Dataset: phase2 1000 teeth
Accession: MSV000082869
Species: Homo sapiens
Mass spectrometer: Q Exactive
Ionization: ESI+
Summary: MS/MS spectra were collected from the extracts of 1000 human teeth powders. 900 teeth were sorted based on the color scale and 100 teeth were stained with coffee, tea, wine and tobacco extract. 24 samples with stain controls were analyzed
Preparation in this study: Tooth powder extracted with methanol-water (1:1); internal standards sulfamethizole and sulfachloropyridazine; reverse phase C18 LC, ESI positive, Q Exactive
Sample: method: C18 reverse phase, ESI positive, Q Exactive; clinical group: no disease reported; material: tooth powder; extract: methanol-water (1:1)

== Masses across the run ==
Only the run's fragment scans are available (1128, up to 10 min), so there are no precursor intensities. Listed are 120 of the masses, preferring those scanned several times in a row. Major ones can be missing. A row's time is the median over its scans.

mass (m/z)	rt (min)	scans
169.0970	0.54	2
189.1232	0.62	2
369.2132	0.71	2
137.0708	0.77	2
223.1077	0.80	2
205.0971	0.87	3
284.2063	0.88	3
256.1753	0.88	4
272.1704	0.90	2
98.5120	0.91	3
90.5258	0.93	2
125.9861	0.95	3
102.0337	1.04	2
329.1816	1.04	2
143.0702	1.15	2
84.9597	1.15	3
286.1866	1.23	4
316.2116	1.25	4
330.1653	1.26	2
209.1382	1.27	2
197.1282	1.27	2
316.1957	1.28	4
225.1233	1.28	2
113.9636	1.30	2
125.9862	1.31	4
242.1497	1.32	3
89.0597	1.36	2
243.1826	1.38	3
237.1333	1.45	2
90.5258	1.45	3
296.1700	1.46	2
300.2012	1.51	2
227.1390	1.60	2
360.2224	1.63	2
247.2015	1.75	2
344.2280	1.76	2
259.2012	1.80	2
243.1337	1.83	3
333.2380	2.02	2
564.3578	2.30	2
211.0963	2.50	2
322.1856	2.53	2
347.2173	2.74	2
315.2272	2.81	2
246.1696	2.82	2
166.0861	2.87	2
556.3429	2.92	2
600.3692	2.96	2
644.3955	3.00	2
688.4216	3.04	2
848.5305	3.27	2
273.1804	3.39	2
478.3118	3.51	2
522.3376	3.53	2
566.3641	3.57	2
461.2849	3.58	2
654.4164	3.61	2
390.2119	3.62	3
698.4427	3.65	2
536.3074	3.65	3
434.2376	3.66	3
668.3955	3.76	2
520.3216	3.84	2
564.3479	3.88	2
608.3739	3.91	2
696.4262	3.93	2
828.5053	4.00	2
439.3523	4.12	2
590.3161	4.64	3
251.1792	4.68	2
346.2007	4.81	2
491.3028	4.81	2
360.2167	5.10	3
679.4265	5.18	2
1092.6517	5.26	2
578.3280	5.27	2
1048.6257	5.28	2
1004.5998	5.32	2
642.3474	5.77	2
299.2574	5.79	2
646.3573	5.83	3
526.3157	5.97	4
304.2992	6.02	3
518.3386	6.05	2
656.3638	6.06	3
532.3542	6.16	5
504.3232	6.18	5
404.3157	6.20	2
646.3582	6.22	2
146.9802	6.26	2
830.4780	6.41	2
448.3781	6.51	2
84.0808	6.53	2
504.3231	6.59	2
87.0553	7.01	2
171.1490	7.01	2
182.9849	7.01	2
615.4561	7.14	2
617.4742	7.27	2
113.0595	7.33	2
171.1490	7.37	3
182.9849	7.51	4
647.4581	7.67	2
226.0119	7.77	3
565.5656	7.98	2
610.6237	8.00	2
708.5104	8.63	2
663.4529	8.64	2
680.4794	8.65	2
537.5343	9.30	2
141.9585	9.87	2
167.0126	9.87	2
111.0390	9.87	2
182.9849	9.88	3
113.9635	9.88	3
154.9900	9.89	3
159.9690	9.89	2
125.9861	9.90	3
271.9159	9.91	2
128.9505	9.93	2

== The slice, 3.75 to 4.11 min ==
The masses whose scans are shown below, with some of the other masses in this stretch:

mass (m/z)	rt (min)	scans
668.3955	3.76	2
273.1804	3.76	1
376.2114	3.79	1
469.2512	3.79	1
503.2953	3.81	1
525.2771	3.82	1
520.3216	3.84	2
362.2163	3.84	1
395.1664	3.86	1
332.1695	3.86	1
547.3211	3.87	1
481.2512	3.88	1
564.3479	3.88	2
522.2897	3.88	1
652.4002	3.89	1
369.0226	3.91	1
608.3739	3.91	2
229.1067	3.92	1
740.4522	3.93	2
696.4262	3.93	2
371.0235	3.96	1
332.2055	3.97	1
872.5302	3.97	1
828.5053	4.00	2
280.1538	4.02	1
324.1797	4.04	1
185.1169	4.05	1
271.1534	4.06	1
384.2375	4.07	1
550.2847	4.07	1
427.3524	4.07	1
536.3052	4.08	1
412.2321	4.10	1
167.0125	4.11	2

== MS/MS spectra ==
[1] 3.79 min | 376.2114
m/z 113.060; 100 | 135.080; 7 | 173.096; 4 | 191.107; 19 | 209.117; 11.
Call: Composition C21H30NO5+; not identified further. Confidence 1.00. Likely class: Benzene and substituted derivatives.
Peaks: 113.060 C6H9O2+; 135.080 C9H11O+; 173.096 C12H13O+; 191.107 C12H15O2+; 209.117 C12H17O3+

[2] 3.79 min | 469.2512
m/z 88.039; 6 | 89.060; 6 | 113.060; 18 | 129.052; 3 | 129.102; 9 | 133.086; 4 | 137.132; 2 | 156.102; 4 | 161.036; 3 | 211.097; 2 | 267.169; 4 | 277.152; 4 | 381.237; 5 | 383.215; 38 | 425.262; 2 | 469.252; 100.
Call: Ion C21H38N2NaO8+, likely [M+Na]+ of C21H38N2O8; structure open. Confidence 0.86. Likely class: Carboxylic acids and derivatives.
Peaks: 88.039 C3H6NO2+; 89.060 C4H9O2+; 113.060 C6H9O2+; 129.052 C4H10NaO3+; 129.102 C6H13N2O+; 133.086 C6H13O3+; 137.132 C10H17+; 156.102 C8H14NO2+; 211.097 C11H15O4+; 277.152 C13H22N2NaO3+; 383.215 C17H32N2NaO6+ (C4H6O2 lost); 425.262 C20H38N2NaO6+ (CO2 lost); 469.252 precursor

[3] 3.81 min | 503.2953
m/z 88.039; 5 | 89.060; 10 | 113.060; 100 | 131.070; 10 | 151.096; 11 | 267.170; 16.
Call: Candidate ion formulas, none certain: C24H43N2O9+, score 0.67. If C24H43N2O9+: peaks explained: 267.170 C14H23N2O3+, 151.096 C6H15O4+, 131.070 C6H11O3+, 113.060 C6H9O2+, 89.060 C4H9O2+, 88.039 C3H6NO2+.

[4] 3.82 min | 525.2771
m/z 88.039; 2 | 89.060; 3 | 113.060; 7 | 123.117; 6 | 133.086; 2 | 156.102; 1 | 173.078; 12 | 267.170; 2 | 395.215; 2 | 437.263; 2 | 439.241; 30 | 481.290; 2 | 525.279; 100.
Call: Low-mass fragments fit 133.086 C6H13O3+, 123.117 C9H15+, 113.060 C6H9O2+, 89.060 C4H9O2+, 88.039 C3H6NO2+.

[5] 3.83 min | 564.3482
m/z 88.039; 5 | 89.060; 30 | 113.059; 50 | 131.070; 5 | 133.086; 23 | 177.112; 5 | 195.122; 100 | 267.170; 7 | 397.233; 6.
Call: Low-mass fragments fit 133.086 C6H13O3+, 113.059 C6H9O2+, 89.060 C4H9O2+, 88.039 C3H6NO2+. Often a marker: 133.086 (polyethylene glycol unit), 89.060 (polyethylene glycol unit); isomers are possible. Candidate ion formulas, none certain: C26H50N3O10+, score 0.16.

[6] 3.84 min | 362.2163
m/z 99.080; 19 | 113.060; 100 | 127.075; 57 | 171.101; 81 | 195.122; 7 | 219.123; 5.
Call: Composition C17H32NO7+; not identified further. Confidence 1.00.
Peaks: 99.080 C6H11O+; 113.060 C6H9O2+; 127.075 C7H11O2+; 171.101 C9H15O3+; 195.122 C8H19O5+; 219.123 C10H19O5+

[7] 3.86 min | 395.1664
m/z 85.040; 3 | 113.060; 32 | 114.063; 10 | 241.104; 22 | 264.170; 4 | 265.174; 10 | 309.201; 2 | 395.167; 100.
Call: Ion C18H28NaO8+, likely [M+Na]+ of C18H28O8; structure open. Another ion of the same compound would help confirm this. Confidence 0.78.
Peaks: 113.060 C6H9O2+; 241.104 C10H18NaO5+; 395.167 precursor

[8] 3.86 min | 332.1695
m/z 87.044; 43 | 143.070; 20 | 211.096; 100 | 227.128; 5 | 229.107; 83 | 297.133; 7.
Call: Ion C15H26NO7+, likely [M+NH4]+ of C15H22O7; structure open. Confidence 0.86.
Peaks: 87.044 C4H7O2+; 143.070 C7H11O3+; 211.096 C11H15O4+; 227.128 C12H19O4+; 229.107 C11H17O5+; 297.133 C15H21O6+ (H2O + NH3 lost)

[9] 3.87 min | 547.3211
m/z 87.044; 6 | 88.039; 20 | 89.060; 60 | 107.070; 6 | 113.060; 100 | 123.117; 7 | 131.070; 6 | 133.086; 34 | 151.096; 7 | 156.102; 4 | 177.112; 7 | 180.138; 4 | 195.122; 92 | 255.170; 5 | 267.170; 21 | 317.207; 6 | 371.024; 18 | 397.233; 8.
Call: Low-mass fragments fit 151.096 C6H15O4+, 133.086 C6H13O3+, 131.070 C6H11O3+, 123.117 C9H15+, 113.060 C6H9O2+, 107.070 C4H11O3+, 89.060 C4H9O2+, 88.039 C3H6NO2+, 87.044 C4H7O2+. Often a marker: 133.086 (polyethylene glycol unit), 89.060 (polyethylene glycol unit); isomers are possible. Candidate ion formulas, none certain: C26H47N2O10+, score 0.40.

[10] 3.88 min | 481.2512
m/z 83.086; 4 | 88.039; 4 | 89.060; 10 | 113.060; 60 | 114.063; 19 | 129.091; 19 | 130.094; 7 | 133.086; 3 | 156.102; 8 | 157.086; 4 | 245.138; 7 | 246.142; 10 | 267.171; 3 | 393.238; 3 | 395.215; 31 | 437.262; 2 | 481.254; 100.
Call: Low-mass fragments fit 157.086 C8H13O3+, 156.102 C8H14NO2+, 133.086 C6H13O3+, 129.091 C7H13O2+, 113.060 C6H9O2+, 89.060 C4H9O2+, 88.039 C3H6NO2+, 83.086 C6H11+. Often a marker: 89.060 (polyethylene glycol unit); isomers are possible.

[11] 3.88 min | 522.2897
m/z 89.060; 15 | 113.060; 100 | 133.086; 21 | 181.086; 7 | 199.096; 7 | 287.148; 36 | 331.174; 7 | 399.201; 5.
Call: Ion C24H44NO11+, likely [M+NH4]+ of C24H40O11; structure open. Confidence 0.87. Likely class: Carboxylic acids and derivatives.
Peaks: 89.060 C4H9O2+; 113.060 C6H9O2+; 133.086 C6H13O3+; 181.086 C10H13O3+; 199.096 C10H15O4+; 287.148 C14H23O6+; 331.174 C16H27O7+

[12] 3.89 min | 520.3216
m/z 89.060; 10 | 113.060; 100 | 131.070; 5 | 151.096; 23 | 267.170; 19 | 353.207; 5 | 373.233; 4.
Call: Low-mass fragments fit 151.096 C6H15O4+, 131.070 C6H11O3+, 113.060 C6H9O2+, 89.060 C4H9O2+.

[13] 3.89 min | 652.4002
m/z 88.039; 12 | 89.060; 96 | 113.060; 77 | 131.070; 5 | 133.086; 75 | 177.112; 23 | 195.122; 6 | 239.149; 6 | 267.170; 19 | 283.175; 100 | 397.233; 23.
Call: Low-mass fragments fit 133.086 C6H13O3+, 131.070 C6H11O3+, 113.060 C6H9O2+, 89.060 C4H9O2+, 88.039 C3H6NO2+. Often a marker: 133.086 (polyethylene glycol unit), 89.060 (polyethylene glycol unit); isomers are possible.

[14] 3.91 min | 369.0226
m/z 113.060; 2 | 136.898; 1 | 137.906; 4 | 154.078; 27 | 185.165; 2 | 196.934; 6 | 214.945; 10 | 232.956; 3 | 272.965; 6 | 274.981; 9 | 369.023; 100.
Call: Reads as inorganic or metal-containing ion. Confidence 0.80.

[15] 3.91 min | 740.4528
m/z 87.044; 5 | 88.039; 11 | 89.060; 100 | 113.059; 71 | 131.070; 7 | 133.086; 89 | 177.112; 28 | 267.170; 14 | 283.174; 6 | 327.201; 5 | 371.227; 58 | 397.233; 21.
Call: Low-mass fragments fit 133.086 C6H13O3+, 131.070 C6H11O3+, 113.059 C6H9O2+, 89.060 C4H9O2+, 88.039 C3H6NO2+. Often a marker: 133.086 (polyethylene glycol unit), 89.060 (polyethylene glycol unit); isomers are possible.

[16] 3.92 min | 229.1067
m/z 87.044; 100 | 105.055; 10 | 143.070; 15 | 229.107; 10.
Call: Best ion formula, uncertain: C11H17O5+. May be an in-source fragment. Confidence 0.77.
Peaks: 87.044 C4H7O2+; 105.055 C4H9O3+; 143.070 C7H11O3+ (C4H6O2 lost); 229.107 precursor

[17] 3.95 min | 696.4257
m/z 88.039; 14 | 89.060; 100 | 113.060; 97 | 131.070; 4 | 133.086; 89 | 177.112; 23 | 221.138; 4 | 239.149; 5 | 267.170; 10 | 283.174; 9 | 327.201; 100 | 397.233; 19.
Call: Low-mass fragments fit 133.086 C6H13O3+, 113.060 C6H9O2+, 89.060 C4H9O2+, 88.039 C3H6NO2+. Often a marker: 133.086 (polyethylene glycol unit), 89.060 (polyethylene glycol unit); isomers are possible.

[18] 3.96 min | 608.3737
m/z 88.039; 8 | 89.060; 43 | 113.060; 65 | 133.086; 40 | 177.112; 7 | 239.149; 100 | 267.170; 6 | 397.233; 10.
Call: Low-mass fragments fit 133.086 C6H13O3+, 113.060 C6H9O2+, 89.060 C4H9O2+, 88.039 C3H6NO2+. Often a marker: 133.086 (polyethylene glycol unit), 89.060 (polyethylene glycol unit); isomers are possible.

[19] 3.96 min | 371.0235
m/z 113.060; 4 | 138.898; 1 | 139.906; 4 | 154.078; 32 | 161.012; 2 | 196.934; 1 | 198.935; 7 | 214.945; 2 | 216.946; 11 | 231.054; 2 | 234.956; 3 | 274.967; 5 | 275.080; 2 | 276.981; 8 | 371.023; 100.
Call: Reads as inorganic or metal-containing ion. Confidence 0.80.

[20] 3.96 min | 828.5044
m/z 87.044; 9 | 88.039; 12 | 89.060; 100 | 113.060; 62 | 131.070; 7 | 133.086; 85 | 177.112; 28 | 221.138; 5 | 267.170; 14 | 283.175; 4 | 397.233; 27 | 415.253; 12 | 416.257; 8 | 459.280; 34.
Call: Low-mass fragments fit 133.086 C6H13O3+, 131.070 C6H11O3+, 113.060 C6H9O2+, 89.060 C4H9O2+, 88.039 C3H6NO2+, 87.044 C4H7O2+. Often a marker: 133.086 (polyethylene glycol unit), 89.060 (polyethylene glycol unit); isomers are possible.

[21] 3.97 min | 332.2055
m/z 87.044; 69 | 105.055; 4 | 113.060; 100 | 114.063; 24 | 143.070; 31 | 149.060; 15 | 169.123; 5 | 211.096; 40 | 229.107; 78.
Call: Best ion formula, uncertain: C16H30NO6+. This scan alone may not settle the call. Confidence 0.77.
Peaks: 87.044 C4H7O2+; 105.055 C4H9O3+; 113.060 C6H9O2+; 143.070 C7H11O3+; 149.060 C9H9O2+; 169.123 C10H17O2+; 229.107 C11H17O5+

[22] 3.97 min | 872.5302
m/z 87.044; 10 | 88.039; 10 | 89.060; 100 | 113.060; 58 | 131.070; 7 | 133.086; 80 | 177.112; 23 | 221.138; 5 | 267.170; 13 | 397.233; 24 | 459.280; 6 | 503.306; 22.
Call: Low-mass fragments fit 133.086 C6H13O3+, 131.070 C6H11O3+, 113.060 C6H9O2+, 89.060 C4H9O2+, 88.039 C3H6NO2+, 87.044 C4H7O2+. Often a marker: 133.086 (polyethylene glycol unit), 89.060 (polyethylene glycol unit); isomers are possible.

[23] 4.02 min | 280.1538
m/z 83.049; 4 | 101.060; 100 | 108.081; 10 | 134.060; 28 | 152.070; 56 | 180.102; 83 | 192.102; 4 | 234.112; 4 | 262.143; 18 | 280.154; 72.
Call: Composition C15H22NO4+; not identified further. Confidence 0.99. Likely class: Benzene and substituted derivatives.
Peaks: 83.049 C5H7O+; 101.060 C5H9O2+; 108.081 C7H10N+; 134.060 C8H8NO+; 152.070 C8H10NO2+; 180.102 C10H14NO2+; 192.102 C11H14NO2+ (C4H8O2 lost); 234.112 C13H16NO3+ (C2H6O lost); 262.143 C15H20NO3+ (H2O lost); 280.154 precursor

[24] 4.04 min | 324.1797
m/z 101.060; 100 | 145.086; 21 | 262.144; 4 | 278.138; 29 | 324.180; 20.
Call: Ion C17H26NO5+, likely [M+H]+ of C17H25NO5; structure open. Confidence 0.89.
Peaks: 101.060 C5H9O2+; 145.086 C7H13O3+; 262.144 C15H20NO3+ (C2H6O2 lost); 278.138 C15H20NO4+ (C2H6O lost); 324.180 precursor

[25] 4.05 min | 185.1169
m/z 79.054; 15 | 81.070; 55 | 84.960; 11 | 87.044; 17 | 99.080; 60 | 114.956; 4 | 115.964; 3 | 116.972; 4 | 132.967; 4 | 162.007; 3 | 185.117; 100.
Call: Composition C10H17O3+; not identified further. Confidence 0.98.
Peaks: 79.054 C6H7+; 81.070 C6H9+; 87.044 C4H7O2+ (C6H10O lost); 99.080 C6H11O+ (C4H6O2 lost); 185.117 precursor

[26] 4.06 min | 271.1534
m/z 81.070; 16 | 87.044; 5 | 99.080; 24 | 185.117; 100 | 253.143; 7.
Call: Composition C14H23O5+; not identified further. Confidence 1.00.
Peaks: 81.070 C6H9+; 87.044 C4H7O2+; 99.080 C6H11O+; 185.117 C10H17O3+ (C4H6O2 lost); 253.143 C14H21O4+ (H2O lost)

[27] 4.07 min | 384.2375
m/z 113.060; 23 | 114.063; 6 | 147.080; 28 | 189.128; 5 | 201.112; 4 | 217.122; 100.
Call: Best ion formula, uncertain: C20H34NO6+. Another ion of the same compound would help confirm this. Some main peaks are unassigned, so the spectrum may be mixed.

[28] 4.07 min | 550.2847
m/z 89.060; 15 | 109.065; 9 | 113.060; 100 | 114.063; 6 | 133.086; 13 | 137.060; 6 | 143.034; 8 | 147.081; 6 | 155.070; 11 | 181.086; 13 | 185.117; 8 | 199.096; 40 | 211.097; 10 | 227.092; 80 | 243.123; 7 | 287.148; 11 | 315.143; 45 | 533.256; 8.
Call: Composition C25H44NO12+; not identified further. Confidence 0.94.
Peaks: 89.060 C4H9O2+; 109.065 C7H9O+; 113.060 C6H9O2+; 133.086 C6H13O3+; 137.060 C8H9O2+; 143.034 C6H7O4+; 147.081 C10H11O+; 155.070 C8H11O3+; 181.086 C10H13O3+; 185.117 C10H17O3+; 199.096 C10H15O4+; 211.097 C11H15O4+; 227.092 C11H15O5+; 243.123 C12H19O5+; 287.148 C14H23O6+; 315.143 C15H23O7+

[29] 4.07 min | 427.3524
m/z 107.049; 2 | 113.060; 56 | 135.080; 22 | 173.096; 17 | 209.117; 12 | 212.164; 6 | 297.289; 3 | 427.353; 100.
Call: Best ion formula, uncertain: C24H47N2O4+. This scan alone may not settle the call. Confidence 0.78.
Peaks: 107.049 C7H7O+; 113.060 C6H9O2+; 135.080 C9H11O+; 173.096 C12H13O+; 209.117 C12H17O3+; 212.164 C12H22NO2+; 297.289 C18H37N2O+; 427.353 precursor

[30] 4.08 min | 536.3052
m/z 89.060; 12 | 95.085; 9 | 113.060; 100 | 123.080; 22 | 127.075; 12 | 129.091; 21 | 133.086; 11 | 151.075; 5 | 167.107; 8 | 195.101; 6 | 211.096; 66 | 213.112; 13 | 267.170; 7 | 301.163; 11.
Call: Ion C25H46NO11+, likely [M+NH4]+ of C25H42O11; structure open. Confidence 0.72.
Peaks: 89.060 C4H9O2+; 95.085 C7H11+; 113.060 C6H9O2+; 123.080 C8H11O+; 127.075 C7H11O2+; 129.091 C7H13O2+; 133.086 C6H13O3+; 151.075 C9H11O2+; 167.107 C10H15O2+; 195.101 C11H15O3+; 211.096 C11H15O4+; 213.112 C11H17O4+; 301.163 C15H25O6+

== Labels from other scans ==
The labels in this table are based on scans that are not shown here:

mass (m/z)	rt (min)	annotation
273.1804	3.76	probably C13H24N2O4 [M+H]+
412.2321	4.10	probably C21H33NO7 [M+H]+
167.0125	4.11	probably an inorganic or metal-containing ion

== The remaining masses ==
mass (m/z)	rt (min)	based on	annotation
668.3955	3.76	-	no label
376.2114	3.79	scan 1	C21H30NO5+
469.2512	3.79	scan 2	probably C21H38N2O8 [M+Na]+
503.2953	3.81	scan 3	no label
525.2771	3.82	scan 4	no label
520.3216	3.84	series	likely a PEG-type polymer or detergent, in a series with steps of C2H4O
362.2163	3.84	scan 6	C17H32NO7+
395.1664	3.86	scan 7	probably C18H28O8 [M+Na]+
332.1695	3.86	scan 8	probably C15H22O7 [M+NH4]+
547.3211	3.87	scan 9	no label
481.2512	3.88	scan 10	no label
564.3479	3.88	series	likely a PEG-type polymer or detergent, in a series with steps of C2H4O
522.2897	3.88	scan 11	probably C24H40O11 [M+NH4]+
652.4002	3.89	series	likely a PEG-type polymer or detergent, in a series with steps of C2H4O
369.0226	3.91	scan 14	probably an inorganic or metal-containing ion
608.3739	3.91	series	likely a PEG-type polymer or detergent, in a series with steps of C2H4O
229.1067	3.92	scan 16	tentatively C11H17O5+
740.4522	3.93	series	likely a PEG-type polymer or detergent, in a series with steps of C2H4O
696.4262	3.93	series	likely a PEG-type polymer or detergent, in a series with steps of C2H4O
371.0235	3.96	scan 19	probably an inorganic or metal-containing ion
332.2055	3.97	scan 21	tentatively C16H30NO6+
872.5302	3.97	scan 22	no label
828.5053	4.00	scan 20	no label
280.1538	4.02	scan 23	C15H22NO4+
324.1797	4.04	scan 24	probably C17H25NO5 [M+H]+
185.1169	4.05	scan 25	C10H17O3+
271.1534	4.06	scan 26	C14H23O5+
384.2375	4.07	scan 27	tentatively C20H34NO6+ (the spectrum may be mixed)
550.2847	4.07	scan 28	C25H44NO12+
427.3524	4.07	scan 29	tentatively C24H47N2O4+
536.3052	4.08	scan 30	probably C25H42O11 [M+NH4]+